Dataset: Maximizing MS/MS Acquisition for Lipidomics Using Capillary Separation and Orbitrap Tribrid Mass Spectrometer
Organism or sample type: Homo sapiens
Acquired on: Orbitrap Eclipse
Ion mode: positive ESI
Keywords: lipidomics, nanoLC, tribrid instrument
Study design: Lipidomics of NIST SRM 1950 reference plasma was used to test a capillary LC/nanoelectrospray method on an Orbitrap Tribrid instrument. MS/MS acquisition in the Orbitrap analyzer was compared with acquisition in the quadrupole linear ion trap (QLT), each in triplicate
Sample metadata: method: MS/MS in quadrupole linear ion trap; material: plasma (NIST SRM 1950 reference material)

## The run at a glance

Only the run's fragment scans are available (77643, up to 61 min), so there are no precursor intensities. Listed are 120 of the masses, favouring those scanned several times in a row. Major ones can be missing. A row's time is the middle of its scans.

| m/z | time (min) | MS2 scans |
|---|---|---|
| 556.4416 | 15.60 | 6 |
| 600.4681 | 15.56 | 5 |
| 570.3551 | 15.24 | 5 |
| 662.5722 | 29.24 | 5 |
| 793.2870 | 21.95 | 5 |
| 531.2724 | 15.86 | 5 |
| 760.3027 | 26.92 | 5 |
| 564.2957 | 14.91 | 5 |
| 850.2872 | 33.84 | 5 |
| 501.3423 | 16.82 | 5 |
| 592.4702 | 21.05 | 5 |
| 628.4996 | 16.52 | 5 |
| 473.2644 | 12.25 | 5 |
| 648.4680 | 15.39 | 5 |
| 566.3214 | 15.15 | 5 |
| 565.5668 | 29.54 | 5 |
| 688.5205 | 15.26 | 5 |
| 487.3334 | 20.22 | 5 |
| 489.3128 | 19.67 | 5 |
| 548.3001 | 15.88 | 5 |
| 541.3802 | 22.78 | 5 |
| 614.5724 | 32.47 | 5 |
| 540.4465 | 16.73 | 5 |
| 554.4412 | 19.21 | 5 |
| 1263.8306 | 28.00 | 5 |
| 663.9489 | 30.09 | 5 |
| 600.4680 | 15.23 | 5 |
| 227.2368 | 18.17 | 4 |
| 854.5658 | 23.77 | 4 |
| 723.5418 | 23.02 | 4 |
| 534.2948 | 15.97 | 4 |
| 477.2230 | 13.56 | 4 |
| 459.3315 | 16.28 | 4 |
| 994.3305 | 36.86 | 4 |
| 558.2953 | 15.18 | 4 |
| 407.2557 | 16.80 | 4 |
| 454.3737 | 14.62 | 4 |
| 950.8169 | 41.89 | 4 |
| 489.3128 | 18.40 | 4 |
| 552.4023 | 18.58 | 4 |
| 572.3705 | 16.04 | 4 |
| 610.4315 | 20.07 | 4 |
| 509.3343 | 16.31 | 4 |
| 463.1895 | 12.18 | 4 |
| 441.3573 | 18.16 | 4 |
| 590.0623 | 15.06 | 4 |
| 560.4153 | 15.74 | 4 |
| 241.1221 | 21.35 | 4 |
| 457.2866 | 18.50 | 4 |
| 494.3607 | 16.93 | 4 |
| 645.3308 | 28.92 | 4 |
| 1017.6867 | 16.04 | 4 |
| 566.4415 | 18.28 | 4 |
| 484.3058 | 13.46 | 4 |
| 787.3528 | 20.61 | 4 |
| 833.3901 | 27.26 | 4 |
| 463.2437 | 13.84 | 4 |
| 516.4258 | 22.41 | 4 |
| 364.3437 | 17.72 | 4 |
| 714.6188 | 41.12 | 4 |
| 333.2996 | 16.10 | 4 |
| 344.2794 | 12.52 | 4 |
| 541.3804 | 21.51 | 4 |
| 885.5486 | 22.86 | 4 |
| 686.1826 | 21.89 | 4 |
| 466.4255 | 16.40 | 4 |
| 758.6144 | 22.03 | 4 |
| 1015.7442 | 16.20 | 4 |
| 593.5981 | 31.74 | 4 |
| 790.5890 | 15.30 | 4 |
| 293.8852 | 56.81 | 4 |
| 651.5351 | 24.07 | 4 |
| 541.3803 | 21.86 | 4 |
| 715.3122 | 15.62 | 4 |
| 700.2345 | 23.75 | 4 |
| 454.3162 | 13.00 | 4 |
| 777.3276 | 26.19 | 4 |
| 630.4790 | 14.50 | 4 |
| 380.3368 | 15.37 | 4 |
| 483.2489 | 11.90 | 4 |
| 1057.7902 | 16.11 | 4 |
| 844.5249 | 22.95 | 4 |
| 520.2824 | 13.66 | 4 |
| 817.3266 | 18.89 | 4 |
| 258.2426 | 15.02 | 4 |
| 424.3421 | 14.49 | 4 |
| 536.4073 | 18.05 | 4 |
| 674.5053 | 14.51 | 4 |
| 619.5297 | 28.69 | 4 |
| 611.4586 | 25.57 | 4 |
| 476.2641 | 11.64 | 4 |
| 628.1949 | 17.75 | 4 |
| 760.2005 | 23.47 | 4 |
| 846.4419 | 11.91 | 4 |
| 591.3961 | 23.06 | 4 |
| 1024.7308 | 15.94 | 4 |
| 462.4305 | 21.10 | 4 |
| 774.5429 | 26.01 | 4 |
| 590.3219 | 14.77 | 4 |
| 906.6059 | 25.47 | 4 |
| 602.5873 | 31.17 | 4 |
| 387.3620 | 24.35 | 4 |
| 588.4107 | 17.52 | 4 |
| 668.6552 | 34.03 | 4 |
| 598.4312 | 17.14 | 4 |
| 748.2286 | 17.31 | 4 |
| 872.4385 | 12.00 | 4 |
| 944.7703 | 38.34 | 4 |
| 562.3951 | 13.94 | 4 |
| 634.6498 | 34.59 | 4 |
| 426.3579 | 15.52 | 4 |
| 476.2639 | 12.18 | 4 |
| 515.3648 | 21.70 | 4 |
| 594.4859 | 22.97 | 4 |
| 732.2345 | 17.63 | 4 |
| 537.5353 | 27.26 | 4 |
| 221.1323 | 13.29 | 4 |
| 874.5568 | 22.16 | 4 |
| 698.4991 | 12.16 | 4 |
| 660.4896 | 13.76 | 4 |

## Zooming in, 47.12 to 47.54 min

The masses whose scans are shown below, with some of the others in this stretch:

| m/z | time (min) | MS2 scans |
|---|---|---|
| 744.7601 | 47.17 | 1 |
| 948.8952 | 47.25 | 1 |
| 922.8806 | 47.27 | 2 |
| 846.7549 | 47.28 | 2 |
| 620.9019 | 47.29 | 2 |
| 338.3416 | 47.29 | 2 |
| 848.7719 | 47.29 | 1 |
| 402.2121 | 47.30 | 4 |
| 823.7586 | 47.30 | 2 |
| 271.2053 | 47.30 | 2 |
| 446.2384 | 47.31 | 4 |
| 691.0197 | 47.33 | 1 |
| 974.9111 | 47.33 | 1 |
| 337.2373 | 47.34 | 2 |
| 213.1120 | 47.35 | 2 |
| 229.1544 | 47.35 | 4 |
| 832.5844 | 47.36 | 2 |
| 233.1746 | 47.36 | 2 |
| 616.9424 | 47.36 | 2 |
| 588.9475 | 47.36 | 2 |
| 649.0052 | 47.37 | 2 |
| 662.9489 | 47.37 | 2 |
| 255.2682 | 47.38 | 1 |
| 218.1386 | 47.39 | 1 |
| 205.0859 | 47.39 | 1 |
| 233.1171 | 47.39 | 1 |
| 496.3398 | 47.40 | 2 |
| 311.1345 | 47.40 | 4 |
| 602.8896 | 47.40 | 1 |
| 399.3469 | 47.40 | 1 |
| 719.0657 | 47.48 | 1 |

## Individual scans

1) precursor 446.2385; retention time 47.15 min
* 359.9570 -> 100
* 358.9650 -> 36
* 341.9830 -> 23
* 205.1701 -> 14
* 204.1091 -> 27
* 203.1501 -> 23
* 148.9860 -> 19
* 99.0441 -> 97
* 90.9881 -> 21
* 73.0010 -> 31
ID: Tentative composition C21H36NO9+. Much of the strong signal is not assigned to this ion.

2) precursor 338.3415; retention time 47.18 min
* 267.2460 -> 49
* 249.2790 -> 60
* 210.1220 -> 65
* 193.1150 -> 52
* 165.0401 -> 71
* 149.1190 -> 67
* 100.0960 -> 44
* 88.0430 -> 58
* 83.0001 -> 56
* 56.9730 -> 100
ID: No annotation.

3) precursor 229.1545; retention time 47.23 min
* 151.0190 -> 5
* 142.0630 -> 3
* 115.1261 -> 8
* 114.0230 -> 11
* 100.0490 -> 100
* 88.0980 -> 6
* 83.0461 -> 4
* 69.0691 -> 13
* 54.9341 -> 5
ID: Tentative composition C11H21N2O3+. This scan alone may not settle the call. Much of the strong signal is not assigned to this ion.

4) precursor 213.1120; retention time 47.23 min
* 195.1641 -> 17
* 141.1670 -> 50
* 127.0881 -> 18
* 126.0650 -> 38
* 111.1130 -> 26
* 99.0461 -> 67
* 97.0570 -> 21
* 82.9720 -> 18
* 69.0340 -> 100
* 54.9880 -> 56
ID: Tentative composition C11H17O4+. Much of the strong signal is not assigned to this ion.

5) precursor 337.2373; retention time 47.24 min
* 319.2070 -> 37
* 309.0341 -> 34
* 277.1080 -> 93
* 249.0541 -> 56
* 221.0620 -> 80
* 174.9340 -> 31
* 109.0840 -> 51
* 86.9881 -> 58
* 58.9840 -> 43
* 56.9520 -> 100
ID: Tentative composition C20H33O4+. Much of the strong signal is not assigned to this ion.

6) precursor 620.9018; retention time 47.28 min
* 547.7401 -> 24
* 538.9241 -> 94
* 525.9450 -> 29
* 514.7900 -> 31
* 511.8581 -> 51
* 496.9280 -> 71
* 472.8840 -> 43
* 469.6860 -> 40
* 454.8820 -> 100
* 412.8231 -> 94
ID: Reads as inorganic or metal-containing ion. Confidence 0.65.

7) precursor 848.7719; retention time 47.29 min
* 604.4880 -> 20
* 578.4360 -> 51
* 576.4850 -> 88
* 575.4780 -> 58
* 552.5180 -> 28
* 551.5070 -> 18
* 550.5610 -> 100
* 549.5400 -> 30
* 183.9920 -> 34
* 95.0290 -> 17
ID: Tentative composition C53H102NO6+. Much of the strong signal is not assigned to this ion.

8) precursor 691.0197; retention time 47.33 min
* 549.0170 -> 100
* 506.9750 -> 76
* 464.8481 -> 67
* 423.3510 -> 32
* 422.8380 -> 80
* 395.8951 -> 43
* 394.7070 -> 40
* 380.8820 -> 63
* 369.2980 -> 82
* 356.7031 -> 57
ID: Reads as inorganic or metal-containing ion. Confidence 0.65.

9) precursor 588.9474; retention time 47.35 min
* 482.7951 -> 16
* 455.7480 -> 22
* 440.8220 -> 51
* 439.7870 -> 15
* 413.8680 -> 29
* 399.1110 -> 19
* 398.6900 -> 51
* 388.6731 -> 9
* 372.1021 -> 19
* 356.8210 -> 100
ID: Reads as inorganic or metal-containing ion. Confidence 0.65.

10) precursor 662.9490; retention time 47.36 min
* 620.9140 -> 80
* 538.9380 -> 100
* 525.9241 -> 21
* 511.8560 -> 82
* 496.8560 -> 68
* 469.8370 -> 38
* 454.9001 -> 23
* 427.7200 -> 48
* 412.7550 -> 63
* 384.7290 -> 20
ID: Reads as inorganic or metal-containing ion. Confidence 0.65.

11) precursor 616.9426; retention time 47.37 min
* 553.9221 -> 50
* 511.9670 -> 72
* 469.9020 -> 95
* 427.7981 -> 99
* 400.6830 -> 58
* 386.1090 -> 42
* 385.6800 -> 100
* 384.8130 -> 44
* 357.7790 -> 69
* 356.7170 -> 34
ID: Reads as inorganic or metal-containing ion. Confidence 0.65.

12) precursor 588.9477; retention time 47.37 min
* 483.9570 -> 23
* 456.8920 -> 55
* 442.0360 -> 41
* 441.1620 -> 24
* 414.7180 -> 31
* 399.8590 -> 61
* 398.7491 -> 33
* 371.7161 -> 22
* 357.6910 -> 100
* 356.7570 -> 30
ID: Reads as inorganic or metal-containing ion. Confidence 0.65.

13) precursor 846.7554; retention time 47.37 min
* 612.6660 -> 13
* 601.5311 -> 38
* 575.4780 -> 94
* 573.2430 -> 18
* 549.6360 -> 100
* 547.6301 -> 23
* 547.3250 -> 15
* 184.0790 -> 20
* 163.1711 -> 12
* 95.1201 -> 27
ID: Tentative composition C53H100NO6+. Much of the strong signal is not assigned to this ion.

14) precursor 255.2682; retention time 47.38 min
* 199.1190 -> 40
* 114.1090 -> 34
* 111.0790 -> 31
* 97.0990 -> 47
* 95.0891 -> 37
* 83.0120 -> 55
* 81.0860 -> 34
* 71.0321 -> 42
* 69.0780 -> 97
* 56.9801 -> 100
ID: No confident match or formula.

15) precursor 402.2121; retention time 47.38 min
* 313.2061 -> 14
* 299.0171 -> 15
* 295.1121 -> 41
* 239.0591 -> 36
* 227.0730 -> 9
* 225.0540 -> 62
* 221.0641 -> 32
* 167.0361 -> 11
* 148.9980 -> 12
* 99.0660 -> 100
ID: Reads as siloxane background ion. This scan alone may not settle the call. Confidence 0.93.

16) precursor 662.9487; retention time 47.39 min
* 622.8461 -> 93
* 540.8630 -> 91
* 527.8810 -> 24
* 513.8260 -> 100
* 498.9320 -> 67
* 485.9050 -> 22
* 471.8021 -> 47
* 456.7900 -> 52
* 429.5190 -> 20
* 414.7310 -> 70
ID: Reads as inorganic or metal-containing ion. Confidence 0.65.

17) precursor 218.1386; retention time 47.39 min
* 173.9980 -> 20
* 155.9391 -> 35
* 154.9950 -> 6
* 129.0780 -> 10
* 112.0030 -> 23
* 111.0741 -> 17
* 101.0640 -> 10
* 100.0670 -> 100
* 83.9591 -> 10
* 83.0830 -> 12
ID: Tentative composition C10H20NO4+. Much of the strong signal is not assigned to this ion.

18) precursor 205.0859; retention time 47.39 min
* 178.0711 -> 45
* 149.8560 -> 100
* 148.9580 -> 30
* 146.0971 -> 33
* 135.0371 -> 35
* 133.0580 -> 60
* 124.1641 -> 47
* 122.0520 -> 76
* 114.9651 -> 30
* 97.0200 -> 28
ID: Tentative composition C12H13O3+. Much of the strong signal is not assigned to this ion.

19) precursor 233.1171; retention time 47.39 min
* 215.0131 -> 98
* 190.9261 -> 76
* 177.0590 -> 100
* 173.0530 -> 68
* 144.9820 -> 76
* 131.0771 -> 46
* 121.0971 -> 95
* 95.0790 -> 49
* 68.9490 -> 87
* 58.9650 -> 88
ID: Tentative composition C14H17O3+. Much of the strong signal is not assigned to this ion.

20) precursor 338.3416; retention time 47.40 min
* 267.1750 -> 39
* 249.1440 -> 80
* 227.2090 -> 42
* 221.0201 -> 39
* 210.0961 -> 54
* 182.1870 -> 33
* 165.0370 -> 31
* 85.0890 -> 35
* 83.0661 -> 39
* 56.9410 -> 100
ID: Not annotated.

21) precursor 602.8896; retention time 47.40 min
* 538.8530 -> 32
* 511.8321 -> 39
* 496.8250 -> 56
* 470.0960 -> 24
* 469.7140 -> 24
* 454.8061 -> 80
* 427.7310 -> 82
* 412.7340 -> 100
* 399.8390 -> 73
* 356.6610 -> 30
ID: Reads as inorganic or metal-containing ion. Confidence 0.65.

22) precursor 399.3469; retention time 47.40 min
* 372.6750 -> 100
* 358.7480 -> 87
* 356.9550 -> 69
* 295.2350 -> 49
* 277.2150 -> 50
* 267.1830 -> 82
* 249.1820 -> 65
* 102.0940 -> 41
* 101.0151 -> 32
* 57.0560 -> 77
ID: Tentative composition C24H47O4+. Much of the strong signal is not assigned to this ion.

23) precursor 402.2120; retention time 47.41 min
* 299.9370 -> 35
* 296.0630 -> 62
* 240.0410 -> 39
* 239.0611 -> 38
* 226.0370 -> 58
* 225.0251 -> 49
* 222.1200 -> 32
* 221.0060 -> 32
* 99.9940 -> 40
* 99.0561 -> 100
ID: Reads as siloxane background ion. This scan alone may not settle the call. Confidence 0.93.

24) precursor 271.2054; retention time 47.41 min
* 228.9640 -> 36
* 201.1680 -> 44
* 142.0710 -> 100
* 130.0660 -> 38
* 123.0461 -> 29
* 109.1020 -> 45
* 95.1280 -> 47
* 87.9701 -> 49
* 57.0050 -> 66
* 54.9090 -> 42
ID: Not annotated.

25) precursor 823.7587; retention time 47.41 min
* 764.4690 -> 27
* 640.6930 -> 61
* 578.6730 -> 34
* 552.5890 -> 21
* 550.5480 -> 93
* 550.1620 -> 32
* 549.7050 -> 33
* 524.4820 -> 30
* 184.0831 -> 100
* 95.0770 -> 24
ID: Tentative composition C51H100NO6+. The selected precursor is its M+1 isotope peak.

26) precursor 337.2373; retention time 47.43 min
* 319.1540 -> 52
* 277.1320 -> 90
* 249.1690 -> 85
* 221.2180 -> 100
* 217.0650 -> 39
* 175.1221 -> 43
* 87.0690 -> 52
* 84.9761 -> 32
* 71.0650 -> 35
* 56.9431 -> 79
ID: Tentative composition C20H33O4+. Much of the strong signal is not assigned to this ion.

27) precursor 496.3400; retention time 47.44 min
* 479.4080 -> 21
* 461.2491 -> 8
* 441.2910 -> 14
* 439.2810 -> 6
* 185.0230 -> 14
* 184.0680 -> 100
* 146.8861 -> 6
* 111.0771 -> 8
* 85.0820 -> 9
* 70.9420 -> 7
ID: Tentative composition C24H51NO7P+. Much of the strong signal is not assigned to this ion.

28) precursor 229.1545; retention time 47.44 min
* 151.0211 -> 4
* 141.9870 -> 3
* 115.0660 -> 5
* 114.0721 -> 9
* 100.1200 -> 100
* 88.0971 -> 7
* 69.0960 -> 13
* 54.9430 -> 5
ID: Tentative composition C11H21N2O3+. This scan alone may not settle the call. Much of the strong signal is not assigned to this ion.

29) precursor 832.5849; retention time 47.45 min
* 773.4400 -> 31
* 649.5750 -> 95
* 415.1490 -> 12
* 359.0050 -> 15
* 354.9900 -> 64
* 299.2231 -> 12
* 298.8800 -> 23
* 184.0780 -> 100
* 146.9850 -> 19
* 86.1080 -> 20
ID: Assigned product ions: 649.5750 C41H77O5+, 415.1490 C19H28O8P+. Tentative composition C48H83NO8P+.

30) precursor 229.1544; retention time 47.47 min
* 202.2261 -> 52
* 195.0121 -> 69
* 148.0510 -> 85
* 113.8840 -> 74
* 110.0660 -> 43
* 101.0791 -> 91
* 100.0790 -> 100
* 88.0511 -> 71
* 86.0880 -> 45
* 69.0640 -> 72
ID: Tentative composition C11H21N2O3+. This scan alone may not settle the call. Much of the strong signal is not assigned to this ion.

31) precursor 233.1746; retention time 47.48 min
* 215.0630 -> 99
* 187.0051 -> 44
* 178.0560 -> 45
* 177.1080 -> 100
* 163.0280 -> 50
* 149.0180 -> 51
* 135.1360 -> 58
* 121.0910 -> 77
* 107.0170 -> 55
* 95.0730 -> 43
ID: No annotation.

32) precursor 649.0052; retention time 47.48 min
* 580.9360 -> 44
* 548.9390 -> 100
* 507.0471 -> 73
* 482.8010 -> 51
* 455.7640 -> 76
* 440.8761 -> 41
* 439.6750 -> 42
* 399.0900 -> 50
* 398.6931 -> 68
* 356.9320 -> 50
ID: Reads as inorganic or metal-containing ion. Confidence 0.65.

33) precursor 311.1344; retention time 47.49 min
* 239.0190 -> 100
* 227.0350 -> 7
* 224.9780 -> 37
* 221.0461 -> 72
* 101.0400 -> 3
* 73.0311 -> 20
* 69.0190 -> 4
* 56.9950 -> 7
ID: Reads as siloxane background ion. This scan alone may not settle the call. Confidence 0.93.

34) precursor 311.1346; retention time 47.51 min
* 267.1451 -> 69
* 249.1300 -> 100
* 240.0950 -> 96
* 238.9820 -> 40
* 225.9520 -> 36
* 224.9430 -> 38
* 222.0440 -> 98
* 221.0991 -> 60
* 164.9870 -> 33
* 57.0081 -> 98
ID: Reads as siloxane background ion. This scan alone may not settle the call. Confidence 0.93.

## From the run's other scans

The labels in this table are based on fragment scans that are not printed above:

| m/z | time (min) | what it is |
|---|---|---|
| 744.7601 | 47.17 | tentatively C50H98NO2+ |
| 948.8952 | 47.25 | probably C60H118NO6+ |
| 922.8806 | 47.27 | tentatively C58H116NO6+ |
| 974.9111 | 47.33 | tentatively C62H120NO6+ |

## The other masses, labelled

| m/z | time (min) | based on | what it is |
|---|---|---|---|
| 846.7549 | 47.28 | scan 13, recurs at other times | tentatively C53H100NO6+ (the spectrum may be mixed) (perhaps background, or a peak's tail) |
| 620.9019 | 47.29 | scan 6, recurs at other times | probably an inorganic or metal-containing ion (perhaps background, or a peak's tail) |
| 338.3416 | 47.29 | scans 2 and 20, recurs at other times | unknown (perhaps background, or a peak's tail) |
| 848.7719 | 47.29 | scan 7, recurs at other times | tentatively C53H102NO6+ (the spectrum may be mixed) (perhaps background, or a peak's tail) |
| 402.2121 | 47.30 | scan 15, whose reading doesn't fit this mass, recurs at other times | unknown (perhaps background, or a peak's tail) |
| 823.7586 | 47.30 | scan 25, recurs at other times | perhaps an isotope peak of C51H100NO6+ (perhaps background, or a peak's tail) |
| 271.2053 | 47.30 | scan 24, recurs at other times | unknown (perhaps background, or a peak's tail) |
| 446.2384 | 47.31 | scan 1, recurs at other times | tentatively C21H36NO9+ (the spectrum may be mixed) (perhaps background, or a peak's tail) |
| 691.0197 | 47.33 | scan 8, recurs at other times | probably an inorganic or metal-containing ion (perhaps background, or a peak's tail) |
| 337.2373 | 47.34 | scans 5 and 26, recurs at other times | tentatively C20H33O4+ (the spectrum may be mixed) (perhaps background, or a peak's tail) |
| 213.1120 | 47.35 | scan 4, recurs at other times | tentatively C11H17O4+ (the spectrum may be mixed) (perhaps background, or a peak's tail) |
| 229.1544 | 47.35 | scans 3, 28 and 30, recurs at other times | tentatively C11H21N2O3+ (the spectrum may be mixed) (perhaps background, or a peak's tail) |
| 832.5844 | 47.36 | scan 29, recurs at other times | tentatively C48H83NO8P+ (perhaps background, or a peak's tail) |
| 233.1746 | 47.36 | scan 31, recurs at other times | unknown (perhaps background, or a peak's tail) |
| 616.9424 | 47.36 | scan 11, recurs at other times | probably an inorganic or metal-containing ion (perhaps background, or a peak's tail) |
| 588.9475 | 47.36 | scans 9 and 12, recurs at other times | probably an inorganic or metal-containing ion (perhaps background, or a peak's tail) |
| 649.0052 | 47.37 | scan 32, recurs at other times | probably an inorganic or metal-containing ion (perhaps background, or a peak's tail) |
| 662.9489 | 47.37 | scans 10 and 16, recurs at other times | probably an inorganic or metal-containing ion (perhaps background, or a peak's tail) |
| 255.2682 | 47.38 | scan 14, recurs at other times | unknown (perhaps background, or a peak's tail) |
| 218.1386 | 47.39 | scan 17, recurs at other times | tentatively C10H20NO4+ (the spectrum may be mixed) (perhaps background, or a peak's tail) |
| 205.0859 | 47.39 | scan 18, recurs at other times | tentatively C12H13O3+ (the spectrum may be mixed) (perhaps background, or a peak's tail) |
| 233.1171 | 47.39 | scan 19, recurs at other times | tentatively C14H17O3+ (the spectrum may be mixed) (perhaps background, or a peak's tail) |
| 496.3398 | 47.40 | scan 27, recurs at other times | tentatively C24H51NO7P+ (the spectrum may be mixed) (perhaps background, or a peak's tail) |
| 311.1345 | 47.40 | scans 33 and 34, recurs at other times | probably a siloxane background ion (perhaps background, or a peak's tail) |
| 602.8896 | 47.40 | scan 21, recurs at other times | probably an inorganic or metal-containing ion (perhaps background, or a peak's tail) |
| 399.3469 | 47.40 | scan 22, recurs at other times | tentatively C24H47O4+ (the spectrum may be mixed) (perhaps background, or a peak's tail) |
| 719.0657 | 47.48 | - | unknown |